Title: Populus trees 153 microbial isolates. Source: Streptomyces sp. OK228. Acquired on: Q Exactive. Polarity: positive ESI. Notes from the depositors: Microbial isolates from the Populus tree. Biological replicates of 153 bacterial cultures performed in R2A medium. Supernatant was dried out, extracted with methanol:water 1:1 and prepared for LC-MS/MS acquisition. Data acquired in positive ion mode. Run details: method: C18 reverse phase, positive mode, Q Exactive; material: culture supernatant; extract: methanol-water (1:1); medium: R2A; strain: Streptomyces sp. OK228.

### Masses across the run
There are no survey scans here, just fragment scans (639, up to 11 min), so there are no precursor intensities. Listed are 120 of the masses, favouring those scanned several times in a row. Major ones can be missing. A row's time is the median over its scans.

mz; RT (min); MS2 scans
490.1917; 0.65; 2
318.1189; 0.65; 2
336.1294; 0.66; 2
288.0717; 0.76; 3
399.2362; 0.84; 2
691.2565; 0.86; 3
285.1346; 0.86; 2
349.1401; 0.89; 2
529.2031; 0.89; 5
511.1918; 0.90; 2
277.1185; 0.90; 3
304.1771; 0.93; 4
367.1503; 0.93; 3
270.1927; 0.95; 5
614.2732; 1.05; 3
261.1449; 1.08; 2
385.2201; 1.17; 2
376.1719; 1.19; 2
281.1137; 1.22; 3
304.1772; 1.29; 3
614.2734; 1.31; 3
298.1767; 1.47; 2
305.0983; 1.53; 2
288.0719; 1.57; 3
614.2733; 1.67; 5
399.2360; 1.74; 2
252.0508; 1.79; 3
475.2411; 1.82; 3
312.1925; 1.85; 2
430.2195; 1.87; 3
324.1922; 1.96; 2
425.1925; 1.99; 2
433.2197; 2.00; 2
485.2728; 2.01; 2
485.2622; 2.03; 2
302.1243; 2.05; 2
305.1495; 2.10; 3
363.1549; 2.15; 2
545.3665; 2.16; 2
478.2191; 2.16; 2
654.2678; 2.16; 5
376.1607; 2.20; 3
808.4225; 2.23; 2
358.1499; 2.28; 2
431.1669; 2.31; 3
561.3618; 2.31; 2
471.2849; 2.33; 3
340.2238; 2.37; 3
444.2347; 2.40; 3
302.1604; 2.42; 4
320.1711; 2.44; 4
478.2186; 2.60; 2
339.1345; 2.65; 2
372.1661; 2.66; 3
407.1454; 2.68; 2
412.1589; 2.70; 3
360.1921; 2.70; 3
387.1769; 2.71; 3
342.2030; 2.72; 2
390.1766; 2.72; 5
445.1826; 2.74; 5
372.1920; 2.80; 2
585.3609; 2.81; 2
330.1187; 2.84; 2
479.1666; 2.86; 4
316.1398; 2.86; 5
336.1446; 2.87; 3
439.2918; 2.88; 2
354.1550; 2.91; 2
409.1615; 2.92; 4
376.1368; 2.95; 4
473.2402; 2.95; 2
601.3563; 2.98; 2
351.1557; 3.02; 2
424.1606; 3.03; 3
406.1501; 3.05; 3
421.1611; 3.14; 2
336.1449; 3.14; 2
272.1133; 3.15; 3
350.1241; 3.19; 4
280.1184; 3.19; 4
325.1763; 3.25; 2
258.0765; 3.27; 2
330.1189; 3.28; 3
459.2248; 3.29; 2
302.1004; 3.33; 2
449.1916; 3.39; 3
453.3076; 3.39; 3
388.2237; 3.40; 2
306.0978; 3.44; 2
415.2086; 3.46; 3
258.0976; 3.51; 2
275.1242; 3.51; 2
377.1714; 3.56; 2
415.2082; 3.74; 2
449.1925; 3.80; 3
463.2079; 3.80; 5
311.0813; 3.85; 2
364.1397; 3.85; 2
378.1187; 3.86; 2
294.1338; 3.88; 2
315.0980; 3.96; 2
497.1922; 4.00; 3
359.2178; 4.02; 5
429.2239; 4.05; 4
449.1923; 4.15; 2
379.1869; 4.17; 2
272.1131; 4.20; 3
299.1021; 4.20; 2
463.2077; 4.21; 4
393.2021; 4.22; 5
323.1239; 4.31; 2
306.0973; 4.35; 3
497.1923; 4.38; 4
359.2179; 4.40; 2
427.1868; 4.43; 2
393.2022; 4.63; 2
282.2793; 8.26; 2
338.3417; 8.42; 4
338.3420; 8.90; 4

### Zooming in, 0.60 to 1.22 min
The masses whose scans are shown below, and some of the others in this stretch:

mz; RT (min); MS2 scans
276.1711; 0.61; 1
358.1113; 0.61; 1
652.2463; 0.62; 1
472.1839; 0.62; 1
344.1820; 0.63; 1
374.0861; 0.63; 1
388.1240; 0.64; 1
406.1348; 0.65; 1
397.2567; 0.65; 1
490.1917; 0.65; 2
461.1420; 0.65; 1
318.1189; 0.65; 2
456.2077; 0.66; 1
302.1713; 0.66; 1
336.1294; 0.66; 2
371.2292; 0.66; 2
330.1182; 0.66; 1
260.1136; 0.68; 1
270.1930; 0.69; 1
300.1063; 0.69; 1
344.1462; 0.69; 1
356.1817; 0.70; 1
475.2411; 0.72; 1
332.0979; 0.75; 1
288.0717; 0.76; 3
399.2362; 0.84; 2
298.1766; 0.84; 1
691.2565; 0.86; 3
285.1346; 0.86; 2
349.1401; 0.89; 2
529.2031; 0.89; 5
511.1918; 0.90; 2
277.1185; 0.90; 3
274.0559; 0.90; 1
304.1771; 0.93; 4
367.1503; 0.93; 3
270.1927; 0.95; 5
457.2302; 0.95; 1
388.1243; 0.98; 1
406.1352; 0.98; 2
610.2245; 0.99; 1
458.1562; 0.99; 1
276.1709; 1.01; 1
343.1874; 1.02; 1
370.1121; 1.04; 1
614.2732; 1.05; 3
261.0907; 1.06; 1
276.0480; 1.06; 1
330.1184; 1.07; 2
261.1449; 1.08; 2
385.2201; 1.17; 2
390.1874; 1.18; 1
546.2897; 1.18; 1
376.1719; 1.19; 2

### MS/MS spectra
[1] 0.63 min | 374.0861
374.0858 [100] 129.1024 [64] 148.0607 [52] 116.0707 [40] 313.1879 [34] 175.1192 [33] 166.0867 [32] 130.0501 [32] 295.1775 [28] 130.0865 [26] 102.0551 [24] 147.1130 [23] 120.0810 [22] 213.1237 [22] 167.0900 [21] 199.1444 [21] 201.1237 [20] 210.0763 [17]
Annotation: Ranked ion formulas (unconfirmed): C12H17N5O7P+ 0.72. Top candidate: [M+H]+ of C12H16N5O7P. If C12H17N5O7P+: fragments: 213.1237 C10H17N2O3+, 210.0763 C10H12NO4+, 201.1237 C9H17N2O3+, 166.0867 C9H12NO2+, 148.0607 C5H10NO4+, 130.0865 C6H12NO2+, 130.0501 C5H8NO3+, 129.1024 C6H13N2O+, 120.0810 C8H10N+, 116.0707 C5H10NO2+, 102.0551 C4H8NO2+.

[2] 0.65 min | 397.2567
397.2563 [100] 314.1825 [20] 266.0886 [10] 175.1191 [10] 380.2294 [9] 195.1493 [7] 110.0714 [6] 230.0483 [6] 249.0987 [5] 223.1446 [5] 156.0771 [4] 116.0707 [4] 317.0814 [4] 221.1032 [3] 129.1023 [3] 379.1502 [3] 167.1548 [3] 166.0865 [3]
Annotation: Best ion formula, uncertain: C18H33N6O4+.
Annotated peaks:
110.0714: C5H8N3+
116.0707: C5H10NO2+
129.1023: C6H13N2O+
156.0771: C6H10N3O2+
166.0865: C9H12NO2+
167.1548: C10H19N2+
175.1191: C6H15N4O2+
195.1493: C11H19N2O+
221.1032: C10H13N4O2+
223.1446: C12H19N2O2+
314.1825: C13H24N5O4+ (loss of C5H9N)
380.2294: C18H30N5O4+ (loss of NH3)
397.2563: C18H33N6O4+ precursor

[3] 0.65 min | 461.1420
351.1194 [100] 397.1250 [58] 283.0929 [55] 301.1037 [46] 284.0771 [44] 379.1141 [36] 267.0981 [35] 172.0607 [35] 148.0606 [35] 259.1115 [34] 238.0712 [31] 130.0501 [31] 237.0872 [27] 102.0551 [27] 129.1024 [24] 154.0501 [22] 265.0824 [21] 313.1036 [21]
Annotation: Ranked ion formulas (unconfirmed): C19H21N6O8+ 0.56; C18H25N2O12+ 0.08. Top candidate: [M+H]+ of C19H20N6O8. If C19H21N6O8+: assigned product ions: 397.1250 C18H17N6O5+, 283.0929 C12H15N2O6+, 238.0712 C11H12NO5+, 237.0872 C11H13N2O4+, 172.0607 C7H10NO4+, 154.0501 C7H8NO3+, 148.0606 C5H10NO4+, 130.0501 C5H8NO3+, 129.1024 C6H13N2O+, 102.0551 C4H8NO2+. Losses from the precursor: CH2O2 + H2O to 397.1250.

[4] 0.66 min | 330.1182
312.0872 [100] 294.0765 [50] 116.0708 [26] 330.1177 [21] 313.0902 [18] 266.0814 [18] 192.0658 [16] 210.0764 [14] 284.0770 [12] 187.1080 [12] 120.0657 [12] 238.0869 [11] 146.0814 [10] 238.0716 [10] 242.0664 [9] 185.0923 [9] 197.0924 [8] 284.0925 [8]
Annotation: Best ion formula, uncertain: C14H20NO8+. Some main peaks are unassigned, so the spectrum may be mixed.

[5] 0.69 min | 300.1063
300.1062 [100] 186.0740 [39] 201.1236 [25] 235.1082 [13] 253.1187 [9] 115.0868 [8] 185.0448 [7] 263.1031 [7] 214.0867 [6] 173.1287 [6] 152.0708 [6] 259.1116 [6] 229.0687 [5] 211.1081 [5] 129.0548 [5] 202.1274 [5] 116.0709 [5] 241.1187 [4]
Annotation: Fragments with one fitting formula: 152.0708 C8H10NO2+, 129.0548 C6H9O3+, 116.0709 C5H10NO2+, 115.0868 C5H11N2O+.

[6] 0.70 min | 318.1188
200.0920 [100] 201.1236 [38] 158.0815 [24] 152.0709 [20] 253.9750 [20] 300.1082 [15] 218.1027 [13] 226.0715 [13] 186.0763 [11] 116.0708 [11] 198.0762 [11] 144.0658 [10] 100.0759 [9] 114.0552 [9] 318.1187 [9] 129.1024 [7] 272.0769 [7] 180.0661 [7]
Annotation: Likely formula C13H19NO8 ([M+H]+, ion C13H20NO8+).
Annotated peaks:
100.0759: C5H10NO+
114.0552: C5H8NO2+
116.0708: C5H10NO2+
144.0658: C6H10NO3+
152.0709: C8H10NO2+
158.0815: C7H12NO3+
180.0661: C9H10NO3+
186.0763: C8H12NO4+
198.0762: C9H12NO4+
200.0920: C9H14NO4+
218.1027: C9H16NO5+
226.0715: C10H12NO5+ (loss of C3H8O3)
272.0769: C11H14NO7+ (loss of C2H6O)
300.1082: C13H18NO7+ (loss of H2O)
318.1187: C13H20NO8+ precursor

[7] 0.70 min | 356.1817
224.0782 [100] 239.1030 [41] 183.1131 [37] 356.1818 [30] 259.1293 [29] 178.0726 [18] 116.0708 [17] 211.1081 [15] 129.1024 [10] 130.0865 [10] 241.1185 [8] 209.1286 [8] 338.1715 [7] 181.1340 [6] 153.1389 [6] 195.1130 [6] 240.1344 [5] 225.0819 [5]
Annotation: Likely formula C16H25N3O6 ([M+H]+, ion C16H26N3O6+).
Annotated peaks:
116.0708: C5H10NO2+
129.1024: C6H13N2O+
130.0865: C6H12NO2+
153.1389: C9H17N2+
181.1340: C10H17N2O+
183.1131: C9H15N2O2+
195.1130: C10H15N2O2+
209.1286: C11H17N2O2+
211.1081: C10H15N2O3+
239.1030: C11H15N2O4+
240.1344: C11H18N3O3+
241.1185: C11H17N2O4+
259.1293: C11H19N2O5+ (loss of C5H7NO)
338.1715: C16H24N3O5+ (loss of H2O)
356.1818: C16H26N3O6+ precursor

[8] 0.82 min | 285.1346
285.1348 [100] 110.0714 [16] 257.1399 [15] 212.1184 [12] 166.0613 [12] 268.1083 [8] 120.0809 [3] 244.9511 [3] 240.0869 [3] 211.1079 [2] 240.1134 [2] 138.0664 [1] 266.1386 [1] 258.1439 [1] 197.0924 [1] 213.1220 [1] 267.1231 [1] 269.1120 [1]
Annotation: [M+H]+ of C15H16N4O2; a weak lead is CYCLO(-HIS-PHE), O=C1NC(Cc2cnc[nH]2)C(=O)NC1Cc1ccccc1 or something close to it. Class: Carboxylic acids and derivatives.
Annotated peaks:
110.0714: C5H8N3+
120.0809: C8H10N+
138.0664: C6H8N3O+
166.0613: C7H8N3O2+
212.1184: C13H14N3+ (loss of C2H3NO2)
240.1134: C14H14N3O+ (loss of CH3NO)
257.1399: C14H17N4O+ (loss of CO)
268.1083: C15H14N3O2+ (loss of NH3)
285.1348: C15H17N4O2+ precursor

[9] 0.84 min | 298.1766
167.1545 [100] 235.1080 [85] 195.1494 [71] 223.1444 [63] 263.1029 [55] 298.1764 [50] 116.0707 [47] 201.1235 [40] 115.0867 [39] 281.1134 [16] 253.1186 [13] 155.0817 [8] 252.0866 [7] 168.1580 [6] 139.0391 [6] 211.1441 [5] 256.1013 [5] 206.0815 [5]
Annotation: Ranked ion formulas (unconfirmed): C14H24N3O4+ 0.37. Losses from the precursor: C2H7N to 253.1186, C2H5NO2 to 223.1444. Fragments with one fitting formula: 167.1545 C10H19N2+, 155.0817 C7H11N2O2+, 139.0391 C7H7O3+, 116.0707 C5H10NO2+, 115.0867 C5H11N2O+.

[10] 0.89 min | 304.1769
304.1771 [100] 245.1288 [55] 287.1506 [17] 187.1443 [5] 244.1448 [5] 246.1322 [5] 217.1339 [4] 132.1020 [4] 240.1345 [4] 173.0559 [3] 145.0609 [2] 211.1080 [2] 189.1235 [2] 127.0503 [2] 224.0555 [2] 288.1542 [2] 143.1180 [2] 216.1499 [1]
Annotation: [M+H]+ of C15H21N5O2; a weak lead is N=C(N)NCCCC1NC(=O)C(Cc2ccccc2)NC1=O or something close to it. Class: Carboxylic acids and derivatives.
Annotated peaks:
132.1020: C6H14NO2+
187.1443: C9H19N2O2+
217.1339: C13H17N2O+ (loss of C2H5N3O)
244.1448: C14H18N3O+ (loss of CH4N2O)
245.1288: C14H17N2O2+ (loss of CH5N3)
287.1506: C15H19N4O2+ (loss of NH3)
304.1771: C15H22N5O2+ precursor

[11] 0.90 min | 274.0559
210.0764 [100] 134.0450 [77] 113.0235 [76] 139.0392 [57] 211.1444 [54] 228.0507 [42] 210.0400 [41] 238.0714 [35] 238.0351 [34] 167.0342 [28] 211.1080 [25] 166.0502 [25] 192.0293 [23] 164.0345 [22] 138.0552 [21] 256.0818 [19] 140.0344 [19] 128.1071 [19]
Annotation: Best ion formula, uncertain: C10H12NO8+.
Annotated peaks:
113.0235: C5H5O3+
134.0450: C4H8NO4+
138.0552: C7H8NO2+
139.0392: C7H7O3+
140.0344: C6H6NO3+
164.0345: C8H6NO3+
166.0502: C8H8NO3+
167.0342: C8H7O4+
192.0293: C9H6NO4+
210.0400: C9H8NO5+ (loss of CH2O2 + H2O)
228.0507: C9H10NO6+ (loss of CH2O2)
238.0351: C10H8NO6+ (loss of 2 H2O)

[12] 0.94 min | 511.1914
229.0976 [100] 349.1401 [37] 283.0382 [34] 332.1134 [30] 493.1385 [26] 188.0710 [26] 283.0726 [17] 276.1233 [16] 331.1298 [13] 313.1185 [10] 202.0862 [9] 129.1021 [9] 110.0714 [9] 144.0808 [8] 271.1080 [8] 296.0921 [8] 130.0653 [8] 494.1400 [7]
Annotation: Likely formula C23H30N2O11 ([M+H]+, ion C23H31N2O11+).
Annotated peaks:
129.1021: C6H13N2O+
130.0653: C9H8N+
144.0808: C10H10N+
188.0710: C11H10NO2+
202.0862: C12H12NO2+
229.0976: C13H13N2O2+
271.1080: C15H15N2O3+
276.1233: C15H18NO4+
313.1185: C17H17N2O4+
331.1298: C17H19N2O5+
332.1134: C17H18NO6+
349.1401: C17H21N2O6+

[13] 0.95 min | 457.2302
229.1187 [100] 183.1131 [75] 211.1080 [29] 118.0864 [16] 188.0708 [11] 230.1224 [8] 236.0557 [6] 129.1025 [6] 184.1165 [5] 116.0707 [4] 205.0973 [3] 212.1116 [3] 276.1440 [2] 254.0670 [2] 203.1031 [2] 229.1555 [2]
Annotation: Best ion formula, uncertain: C20H33N4O8+. Class: Carboxylic acids and derivatives.
Annotated peaks:
118.0864: C5H12NO2+
129.1025: C6H13N2O+
183.1131: C9H15N2O2+
188.0708: C11H10NO2+
211.1080: C10H15N2O3+
229.1187: C10H17N2O4+
236.0557: C11H10NO5+

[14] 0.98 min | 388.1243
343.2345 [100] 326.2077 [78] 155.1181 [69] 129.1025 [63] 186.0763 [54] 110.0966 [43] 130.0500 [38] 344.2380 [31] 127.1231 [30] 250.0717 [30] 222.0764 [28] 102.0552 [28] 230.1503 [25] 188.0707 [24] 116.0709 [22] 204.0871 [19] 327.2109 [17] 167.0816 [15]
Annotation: The ion is C16H22NO10+. Another ion of the same compound would help confirm this. Some main peaks are unassigned, so the spectrum may be mixed.

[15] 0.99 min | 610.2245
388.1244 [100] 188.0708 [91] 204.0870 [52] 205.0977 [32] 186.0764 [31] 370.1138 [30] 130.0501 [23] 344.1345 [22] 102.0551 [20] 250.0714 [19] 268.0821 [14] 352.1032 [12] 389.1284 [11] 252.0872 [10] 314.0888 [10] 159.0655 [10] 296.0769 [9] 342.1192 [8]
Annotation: Ranked ion formulas (unconfirmed): C27H36N3O13+ 0.37. Fragments with one fitting formula: 159.0655 C7H11O4+, 130.0501 C5H8NO3+, 102.0551 C4H8NO2+.

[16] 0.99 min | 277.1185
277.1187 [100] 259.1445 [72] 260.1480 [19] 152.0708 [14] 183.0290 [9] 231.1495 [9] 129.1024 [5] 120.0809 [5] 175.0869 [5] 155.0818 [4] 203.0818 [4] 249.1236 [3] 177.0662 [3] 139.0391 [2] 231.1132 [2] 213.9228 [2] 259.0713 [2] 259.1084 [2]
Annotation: The ion is C14H17N2O4+.

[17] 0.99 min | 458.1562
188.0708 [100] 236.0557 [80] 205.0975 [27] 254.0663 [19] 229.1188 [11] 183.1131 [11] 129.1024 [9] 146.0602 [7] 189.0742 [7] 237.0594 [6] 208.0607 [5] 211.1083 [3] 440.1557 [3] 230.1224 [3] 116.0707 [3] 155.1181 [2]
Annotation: Ranked ion formulas (unconfirmed): C22H24N3O8+ 0.73. Top candidate: [M+H]+ of C22H23N3O8. If C22H24N3O8+: fragment formulas: 254.0663 C11H12NO6+, 236.0557 C11H10NO5+, 229.1188 C10H17N2O4+, 208.0607 C10H10NO4+, 205.0975 C11H13N2O2+, 188.0708 C11H10NO2+, 183.1131 C9H15N2O2+, 146.0602 C9H8NO+, 129.1024 C6H13N2O+.

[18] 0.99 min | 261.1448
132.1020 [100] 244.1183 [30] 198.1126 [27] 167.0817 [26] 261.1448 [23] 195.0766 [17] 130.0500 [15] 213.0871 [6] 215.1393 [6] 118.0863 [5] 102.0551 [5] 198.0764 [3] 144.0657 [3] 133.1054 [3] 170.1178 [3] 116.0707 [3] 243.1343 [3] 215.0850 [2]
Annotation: Likely gamma-Glutamylleucine, CC(C)CC(NC(=O)CCC(N)C(=O)O)C(=O)O or a close isomer (C11H20N2O5, [M+H]+). Class: Carboxylic acids and derivatives.
Candidates for C11H20N2O5 [M+H]+, with the chance of each:
gamma-Glutamylleucine, CC(C)CC(NC(=O)CCC(N)C(=O)O)C(=O)O (0.28)
gamma-Glu-Ile, CCC(C)C(NC(=O)CCC(N)C(=O)O)C(=O)O (0.09)
not listed (0.63)
Annotated peaks:
102.0551: C4H8NO2+
118.0863: C5H12NO2+
130.0500: C5H8NO3+
132.1020: C6H14NO2+
167.0817: C8H11N2O2+
195.0766: C9H11N2O3+
198.1126: C10H16NO3+ (loss of CH5NO2)
213.0871: C9H13N2O4+
215.1393: C10H19N2O3+ (loss of CH2O2)
244.1183: C11H18NO5+ (loss of NH3)
261.1448: C11H21N2O5+ precursor

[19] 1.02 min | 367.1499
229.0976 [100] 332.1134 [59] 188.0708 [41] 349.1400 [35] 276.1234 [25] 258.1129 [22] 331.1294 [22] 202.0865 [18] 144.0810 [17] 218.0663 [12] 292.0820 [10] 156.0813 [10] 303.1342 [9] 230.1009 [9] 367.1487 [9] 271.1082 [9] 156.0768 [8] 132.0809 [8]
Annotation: Likely 1-beta-D-Glucopyranosyl-L-tryptophan, NC(Cc1cn(C2OC(CO)C(O)C(O)C2O)c2ccccc12)C(=O)O or a close isomer (C17H22N2O7, [M+H]+).
Annotated peaks:
132.0809: C9H10N+
144.0810: C10H10N+
156.0813: C11H10N+
188.0708: C11H10NO2+
202.0865: C12H12NO2+
218.0663: C8H12NO6+
229.0976: C13H13N2O2+
258.1129: C15H16NO3+
271.1082: C15H15N2O3+
276.1234: C15H18NO4+ (loss of C2H5NO3)
292.0820: C14H14NO6+ (loss of C3H9NO)
303.1342: C16H19N2O4+ (loss of CH2O2 + H2O)
331.1294: C17H19N2O5+ (loss of 2 H2O)
332.1134: C17H18NO6+ (loss of H2O + NH3)
349.1400: C17H21N2O6+ (loss of H2O)
367.1487: C17H23N2O7+ precursor

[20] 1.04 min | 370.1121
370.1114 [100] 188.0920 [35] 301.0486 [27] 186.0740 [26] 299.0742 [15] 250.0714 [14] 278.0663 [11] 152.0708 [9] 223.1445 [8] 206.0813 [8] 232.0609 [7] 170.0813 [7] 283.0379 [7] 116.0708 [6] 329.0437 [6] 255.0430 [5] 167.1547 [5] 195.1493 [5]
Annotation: Fragments with one fitting formula: 170.0813 C8H12NO3+, 167.1547 C10H19N2+, 152.0708 C8H10NO2+, 116.0708 C5H10NO2+.

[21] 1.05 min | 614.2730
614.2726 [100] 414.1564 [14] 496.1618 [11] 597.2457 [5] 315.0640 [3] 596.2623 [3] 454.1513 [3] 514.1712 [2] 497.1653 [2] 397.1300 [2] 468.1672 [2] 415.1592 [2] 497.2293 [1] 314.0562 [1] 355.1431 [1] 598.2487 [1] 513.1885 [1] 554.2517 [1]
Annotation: Ranked ion formulas (unconfirmed): C31H40N3O10+ 0.23. Losses from the precursor: NH3 to 597.2457, H2O to 596.2623.

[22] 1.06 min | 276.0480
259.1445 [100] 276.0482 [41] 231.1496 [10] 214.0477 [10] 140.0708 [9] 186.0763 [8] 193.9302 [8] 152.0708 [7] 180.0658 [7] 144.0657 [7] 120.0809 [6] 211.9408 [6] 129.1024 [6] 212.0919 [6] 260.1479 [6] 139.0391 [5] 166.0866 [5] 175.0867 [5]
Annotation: Fragments with one fitting formula: 152.0708 C8H10NO2+, 140.0708 C7H10NO2+, 139.0391 C7H7O3+, 120.0809 C8H10N+.

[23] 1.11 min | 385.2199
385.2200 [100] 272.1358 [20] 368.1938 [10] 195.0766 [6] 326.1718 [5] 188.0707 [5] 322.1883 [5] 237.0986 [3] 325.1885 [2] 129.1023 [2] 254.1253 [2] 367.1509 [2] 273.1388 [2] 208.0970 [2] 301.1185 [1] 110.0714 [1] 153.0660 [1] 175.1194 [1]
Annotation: Losses from the precursor: NH3 to 368.1938. Fragments with one fitting formula: 153.0660 C7H9N2O2+, 129.1023 C6H13N2O+, 110.0714 C5H8N3+.

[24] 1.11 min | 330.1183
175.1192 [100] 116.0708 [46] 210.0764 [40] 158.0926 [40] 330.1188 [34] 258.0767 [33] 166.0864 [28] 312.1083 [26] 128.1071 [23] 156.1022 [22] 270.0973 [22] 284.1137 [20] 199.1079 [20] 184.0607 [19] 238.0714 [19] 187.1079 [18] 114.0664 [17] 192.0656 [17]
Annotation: The ion is C14H20NO8+.
Annotated peaks:
116.0708: C5H10NO2+
128.1071: C7H14NO+
156.1022: C8H14NO2+
166.0864: C9H12NO2+
184.0607: C8H10NO4+
192.0656: C10H10NO3+
210.0764: C10H12NO4+
238.0714: C11H12NO5+ (loss of C3H8O3)
258.0767: C14H12NO4+
270.0973: C12H16NO6+ (loss of C2H4O2)
284.1137: C13H18NO6+ (loss of CH2O2)
312.1083: C14H18NO7+ (loss of H2O)
330.1188: C14H20NO8+ precursor

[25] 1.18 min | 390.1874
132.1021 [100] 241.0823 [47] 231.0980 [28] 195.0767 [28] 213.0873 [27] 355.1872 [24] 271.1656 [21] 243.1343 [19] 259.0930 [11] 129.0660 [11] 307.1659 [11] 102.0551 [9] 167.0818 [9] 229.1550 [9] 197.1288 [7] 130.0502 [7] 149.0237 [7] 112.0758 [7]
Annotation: [M+H]+ of C16H27N3O8; a weak lead is Glu-Ile-Glu, CCC(C)C(NC(=O)C(N)CCC(=O)O)C(=O)NC(CCC(=O)O)C(=O)O or something close to it.
Annotated peaks:
102.0551: C4H8NO2+
112.0758: C6H10NO+
129.0660: C5H9N2O2+
130.0502: C5H8NO3+
132.1021: C6H14NO2+
149.0237: C8H5O3+
167.0818: C8H11N2O2+
195.0767: C9H11N2O3+
197.1288: C10H17N2O2+
213.0873: C9H13N2O4+
229.1550: C11H21N2O3+
231.0980: C9H15N2O5+
241.0823: C10H13N2O5+
243.1343: C11H19N2O4+
259.0930: C10H15N2O6+
271.1656: C13H23N2O4+

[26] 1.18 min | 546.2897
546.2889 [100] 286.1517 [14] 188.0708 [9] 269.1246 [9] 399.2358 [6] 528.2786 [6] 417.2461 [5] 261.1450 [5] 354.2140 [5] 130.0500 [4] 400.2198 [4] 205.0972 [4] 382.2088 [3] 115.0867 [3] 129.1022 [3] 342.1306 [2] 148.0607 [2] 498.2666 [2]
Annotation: Losses from the precursor: H2O to 528.2786, C5H7NO3 to 417.2461. Fragments with one fitting formula: 148.0607 C5H10NO4+, 130.0500 C5H8NO3+, 129.1022 C6H13N2O+, 115.0867 C5H11N2O+.

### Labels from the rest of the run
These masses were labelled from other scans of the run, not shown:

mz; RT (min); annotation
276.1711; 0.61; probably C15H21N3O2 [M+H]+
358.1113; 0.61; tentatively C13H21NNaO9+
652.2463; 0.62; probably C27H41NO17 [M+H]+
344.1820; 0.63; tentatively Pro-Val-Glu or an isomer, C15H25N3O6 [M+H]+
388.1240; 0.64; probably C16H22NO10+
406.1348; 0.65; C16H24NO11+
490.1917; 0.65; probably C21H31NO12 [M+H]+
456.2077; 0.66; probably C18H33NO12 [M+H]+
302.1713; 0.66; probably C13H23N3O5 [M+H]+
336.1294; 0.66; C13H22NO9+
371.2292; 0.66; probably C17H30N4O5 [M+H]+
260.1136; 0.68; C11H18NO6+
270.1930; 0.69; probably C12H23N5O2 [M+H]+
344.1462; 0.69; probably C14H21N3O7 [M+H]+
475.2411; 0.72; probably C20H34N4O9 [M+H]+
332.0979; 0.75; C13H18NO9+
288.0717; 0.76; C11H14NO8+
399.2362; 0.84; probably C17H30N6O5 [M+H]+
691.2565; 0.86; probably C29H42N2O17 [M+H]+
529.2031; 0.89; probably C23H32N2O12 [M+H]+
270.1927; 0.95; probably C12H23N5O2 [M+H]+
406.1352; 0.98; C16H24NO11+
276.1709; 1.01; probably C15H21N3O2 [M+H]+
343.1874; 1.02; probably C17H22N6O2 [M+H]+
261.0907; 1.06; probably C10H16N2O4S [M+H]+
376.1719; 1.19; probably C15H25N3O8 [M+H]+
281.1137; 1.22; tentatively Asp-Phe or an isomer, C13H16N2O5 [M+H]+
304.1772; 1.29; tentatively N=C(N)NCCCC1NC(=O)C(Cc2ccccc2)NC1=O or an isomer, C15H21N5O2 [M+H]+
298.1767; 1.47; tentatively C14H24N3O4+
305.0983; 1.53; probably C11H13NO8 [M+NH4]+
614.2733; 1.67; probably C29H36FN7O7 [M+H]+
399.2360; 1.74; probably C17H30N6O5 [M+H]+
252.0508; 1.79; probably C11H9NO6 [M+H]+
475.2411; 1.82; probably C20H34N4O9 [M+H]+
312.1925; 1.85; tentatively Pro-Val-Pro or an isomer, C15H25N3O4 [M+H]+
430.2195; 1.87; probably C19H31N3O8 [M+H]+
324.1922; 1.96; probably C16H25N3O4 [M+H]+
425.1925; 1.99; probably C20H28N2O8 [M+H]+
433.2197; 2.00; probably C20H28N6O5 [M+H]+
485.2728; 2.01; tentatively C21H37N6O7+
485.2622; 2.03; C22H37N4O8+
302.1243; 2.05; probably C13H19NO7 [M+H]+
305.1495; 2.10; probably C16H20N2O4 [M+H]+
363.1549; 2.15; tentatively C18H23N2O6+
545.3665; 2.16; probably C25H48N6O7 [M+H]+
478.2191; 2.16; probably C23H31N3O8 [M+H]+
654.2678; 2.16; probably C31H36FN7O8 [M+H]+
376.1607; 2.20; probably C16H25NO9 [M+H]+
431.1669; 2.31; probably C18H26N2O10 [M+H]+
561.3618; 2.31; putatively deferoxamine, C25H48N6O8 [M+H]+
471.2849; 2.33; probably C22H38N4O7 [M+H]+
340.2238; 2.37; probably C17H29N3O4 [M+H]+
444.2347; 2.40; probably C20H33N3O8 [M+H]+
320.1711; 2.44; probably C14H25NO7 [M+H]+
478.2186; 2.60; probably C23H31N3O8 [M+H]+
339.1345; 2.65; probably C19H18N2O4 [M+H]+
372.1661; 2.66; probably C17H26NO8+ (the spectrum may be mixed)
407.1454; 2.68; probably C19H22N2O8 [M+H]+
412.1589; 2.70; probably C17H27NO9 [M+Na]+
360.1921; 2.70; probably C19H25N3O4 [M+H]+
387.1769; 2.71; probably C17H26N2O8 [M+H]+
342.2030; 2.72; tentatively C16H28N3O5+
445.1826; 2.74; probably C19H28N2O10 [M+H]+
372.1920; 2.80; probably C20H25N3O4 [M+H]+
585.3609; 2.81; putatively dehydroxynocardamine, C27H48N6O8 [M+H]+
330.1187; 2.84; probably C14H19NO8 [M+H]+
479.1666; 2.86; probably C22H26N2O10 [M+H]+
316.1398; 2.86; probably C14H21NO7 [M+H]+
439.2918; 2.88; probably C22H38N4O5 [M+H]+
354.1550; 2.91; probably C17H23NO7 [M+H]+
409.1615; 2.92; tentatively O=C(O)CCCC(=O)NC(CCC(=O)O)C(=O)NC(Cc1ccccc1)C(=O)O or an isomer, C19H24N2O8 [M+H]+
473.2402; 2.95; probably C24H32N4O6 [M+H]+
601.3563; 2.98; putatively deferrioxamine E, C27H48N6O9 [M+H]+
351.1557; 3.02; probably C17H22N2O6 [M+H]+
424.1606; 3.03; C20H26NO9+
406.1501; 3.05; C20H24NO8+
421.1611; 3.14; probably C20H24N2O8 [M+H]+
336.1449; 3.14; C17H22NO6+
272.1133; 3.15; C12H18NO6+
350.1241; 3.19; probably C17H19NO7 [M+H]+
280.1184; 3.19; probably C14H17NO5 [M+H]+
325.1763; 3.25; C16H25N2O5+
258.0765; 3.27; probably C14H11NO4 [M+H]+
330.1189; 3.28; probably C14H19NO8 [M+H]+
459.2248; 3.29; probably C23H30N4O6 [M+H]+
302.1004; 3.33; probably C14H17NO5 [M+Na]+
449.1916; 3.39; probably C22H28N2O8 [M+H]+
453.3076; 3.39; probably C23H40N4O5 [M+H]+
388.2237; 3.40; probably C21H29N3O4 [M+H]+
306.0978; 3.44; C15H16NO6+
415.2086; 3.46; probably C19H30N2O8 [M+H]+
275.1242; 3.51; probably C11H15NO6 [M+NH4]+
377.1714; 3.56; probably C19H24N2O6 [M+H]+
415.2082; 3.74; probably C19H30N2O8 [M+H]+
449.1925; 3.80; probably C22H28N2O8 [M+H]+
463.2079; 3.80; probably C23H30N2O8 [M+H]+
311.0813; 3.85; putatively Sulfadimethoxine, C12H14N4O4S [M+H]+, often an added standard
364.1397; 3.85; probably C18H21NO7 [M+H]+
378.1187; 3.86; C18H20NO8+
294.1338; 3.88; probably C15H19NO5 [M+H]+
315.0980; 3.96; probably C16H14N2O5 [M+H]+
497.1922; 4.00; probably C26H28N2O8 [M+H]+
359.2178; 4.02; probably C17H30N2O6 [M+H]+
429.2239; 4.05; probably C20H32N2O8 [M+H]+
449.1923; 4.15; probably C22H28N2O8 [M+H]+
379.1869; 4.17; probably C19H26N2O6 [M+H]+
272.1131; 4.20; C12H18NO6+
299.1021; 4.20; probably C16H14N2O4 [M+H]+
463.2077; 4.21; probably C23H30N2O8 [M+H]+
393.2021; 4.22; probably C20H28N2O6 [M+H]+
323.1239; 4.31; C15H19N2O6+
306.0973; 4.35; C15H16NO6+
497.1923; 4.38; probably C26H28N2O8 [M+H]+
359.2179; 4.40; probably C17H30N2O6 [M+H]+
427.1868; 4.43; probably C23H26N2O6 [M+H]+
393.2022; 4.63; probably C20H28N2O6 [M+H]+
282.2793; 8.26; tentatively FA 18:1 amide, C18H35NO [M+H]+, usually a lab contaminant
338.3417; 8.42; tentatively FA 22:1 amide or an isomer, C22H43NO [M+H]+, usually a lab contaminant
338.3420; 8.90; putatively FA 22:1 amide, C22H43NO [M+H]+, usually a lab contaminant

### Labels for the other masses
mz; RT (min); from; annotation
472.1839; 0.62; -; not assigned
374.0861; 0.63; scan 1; not assigned
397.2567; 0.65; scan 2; tentatively C18H33N6O4+
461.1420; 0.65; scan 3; not assigned
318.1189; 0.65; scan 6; probably C13H19NO8 [M+H]+
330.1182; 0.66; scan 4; tentatively C14H20NO8+ (the spectrum may be mixed)
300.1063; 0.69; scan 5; not assigned
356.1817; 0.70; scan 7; probably C16H25N3O6 [M+H]+
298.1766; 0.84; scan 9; not assigned
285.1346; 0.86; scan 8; tentatively CYCLO(-HIS-PHE) or an isomer, C15H16N4O2 [M+H]+
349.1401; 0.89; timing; probably [M+H-H2O]+ of the molecule that gives 367.1503 (likely 1-beta-D-Glucopyranosyl-L-tryptophan or an isomer)
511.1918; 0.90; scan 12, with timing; probably [M+H-H2O]+ of the molecule that gives 529.2031 (C23H32N2O12)
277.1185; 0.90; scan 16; probably C14H17N2O4+
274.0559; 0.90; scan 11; tentatively C10H12NO8+
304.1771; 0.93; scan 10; tentatively N=C(N)NCCCC1NC(=O)C(Cc2ccccc2)NC1=O or an isomer, C15H21N5O2 [M+H]+
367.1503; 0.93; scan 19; likely 1-beta-D-Glucopyranosyl-L-tryptophan or an isomer, C17H22N2O7 [M+H]+
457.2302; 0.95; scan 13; tentatively C20H33N4O8+
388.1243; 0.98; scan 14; probably C16H22NO10+ (the spectrum may be mixed)
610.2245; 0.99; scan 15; not assigned
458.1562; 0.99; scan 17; not assigned
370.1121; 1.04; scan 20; not assigned
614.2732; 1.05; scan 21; not assigned
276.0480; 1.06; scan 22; not assigned
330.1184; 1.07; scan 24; C14H20NO8+
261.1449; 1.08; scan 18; likely gamma-Glutamylleucine or an isomer, C11H20N2O5 [M+H]+
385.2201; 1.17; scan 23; not assigned
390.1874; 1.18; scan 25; tentatively Glu-Ile-Glu or an isomer, C16H27N3O8 [M+H]+
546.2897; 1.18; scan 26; not assigned
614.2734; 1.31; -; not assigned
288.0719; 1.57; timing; probably [M+H]+ of the molecule that gives 305.0983 (C11H13NO8)
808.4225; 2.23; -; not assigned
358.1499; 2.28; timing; probably [M+H-H2O]+ of the molecule that gives 376.1607 (C16H25NO9)
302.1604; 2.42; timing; probably [M+H-H2O]+ of the molecule that gives 320.1711 (C14H25NO7)
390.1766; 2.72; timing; probably [M+H]+ of the molecule that gives 412.1589 (C17H27NO9)
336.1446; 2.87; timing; probably [M+H-H2O]+ of the molecule that gives 354.1550 (C17H23NO7)
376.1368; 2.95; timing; probably [M+Na]+ of the molecule that gives 354.1550 (C17H23NO7)
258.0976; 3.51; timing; probably [M+H]+ of the molecule that gives 275.1242 (C11H15NO6)

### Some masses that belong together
- At 0.89 min, 2 masses probably come from one molecule, C23H32N2O12: 529.2031 [M+H]+ and 511.1918 [M+H-H2O]+.
- At 0.93 min, 2 masses probably come from one molecule, likely 1-beta-D-Glucopyranosyl-L-tryptophan or an isomer (C17H22N2O7): 367.1503 [M+H]+ and 349.1401 [M+H-H2O]+.
- At 1.53 min, 2 masses probably come from one molecule, C11H13NO8: 305.0983 [M+NH4]+ and 288.0719 [M+H]+.
- At 2.20 min, 2 masses probably come from one molecule, C16H25NO9: 376.1607 [M+H]+ and 358.1499 [M+H-H2O]+.
- At 2.44 min, 2 masses probably come from one molecule, C14H25NO7: 320.1711 [M+H]+ and 302.1604 [M+H-H2O]+.
- At 2.70 min, 2 masses probably come from one molecule, C17H27NO9: 412.1589 [M+Na]+ and 390.1766 [M+H]+.
- At 2.91 min, 3 masses probably come from one molecule, C17H23NO7: 354.1550 [M+H]+, 376.1368 [M+Na]+ and 336.1446 [M+H-H2O]+.
- At 3.51 min, 2 masses probably come from one molecule, C11H15NO6: 275.1242 [M+NH4]+ and 258.0976 [M+H]+.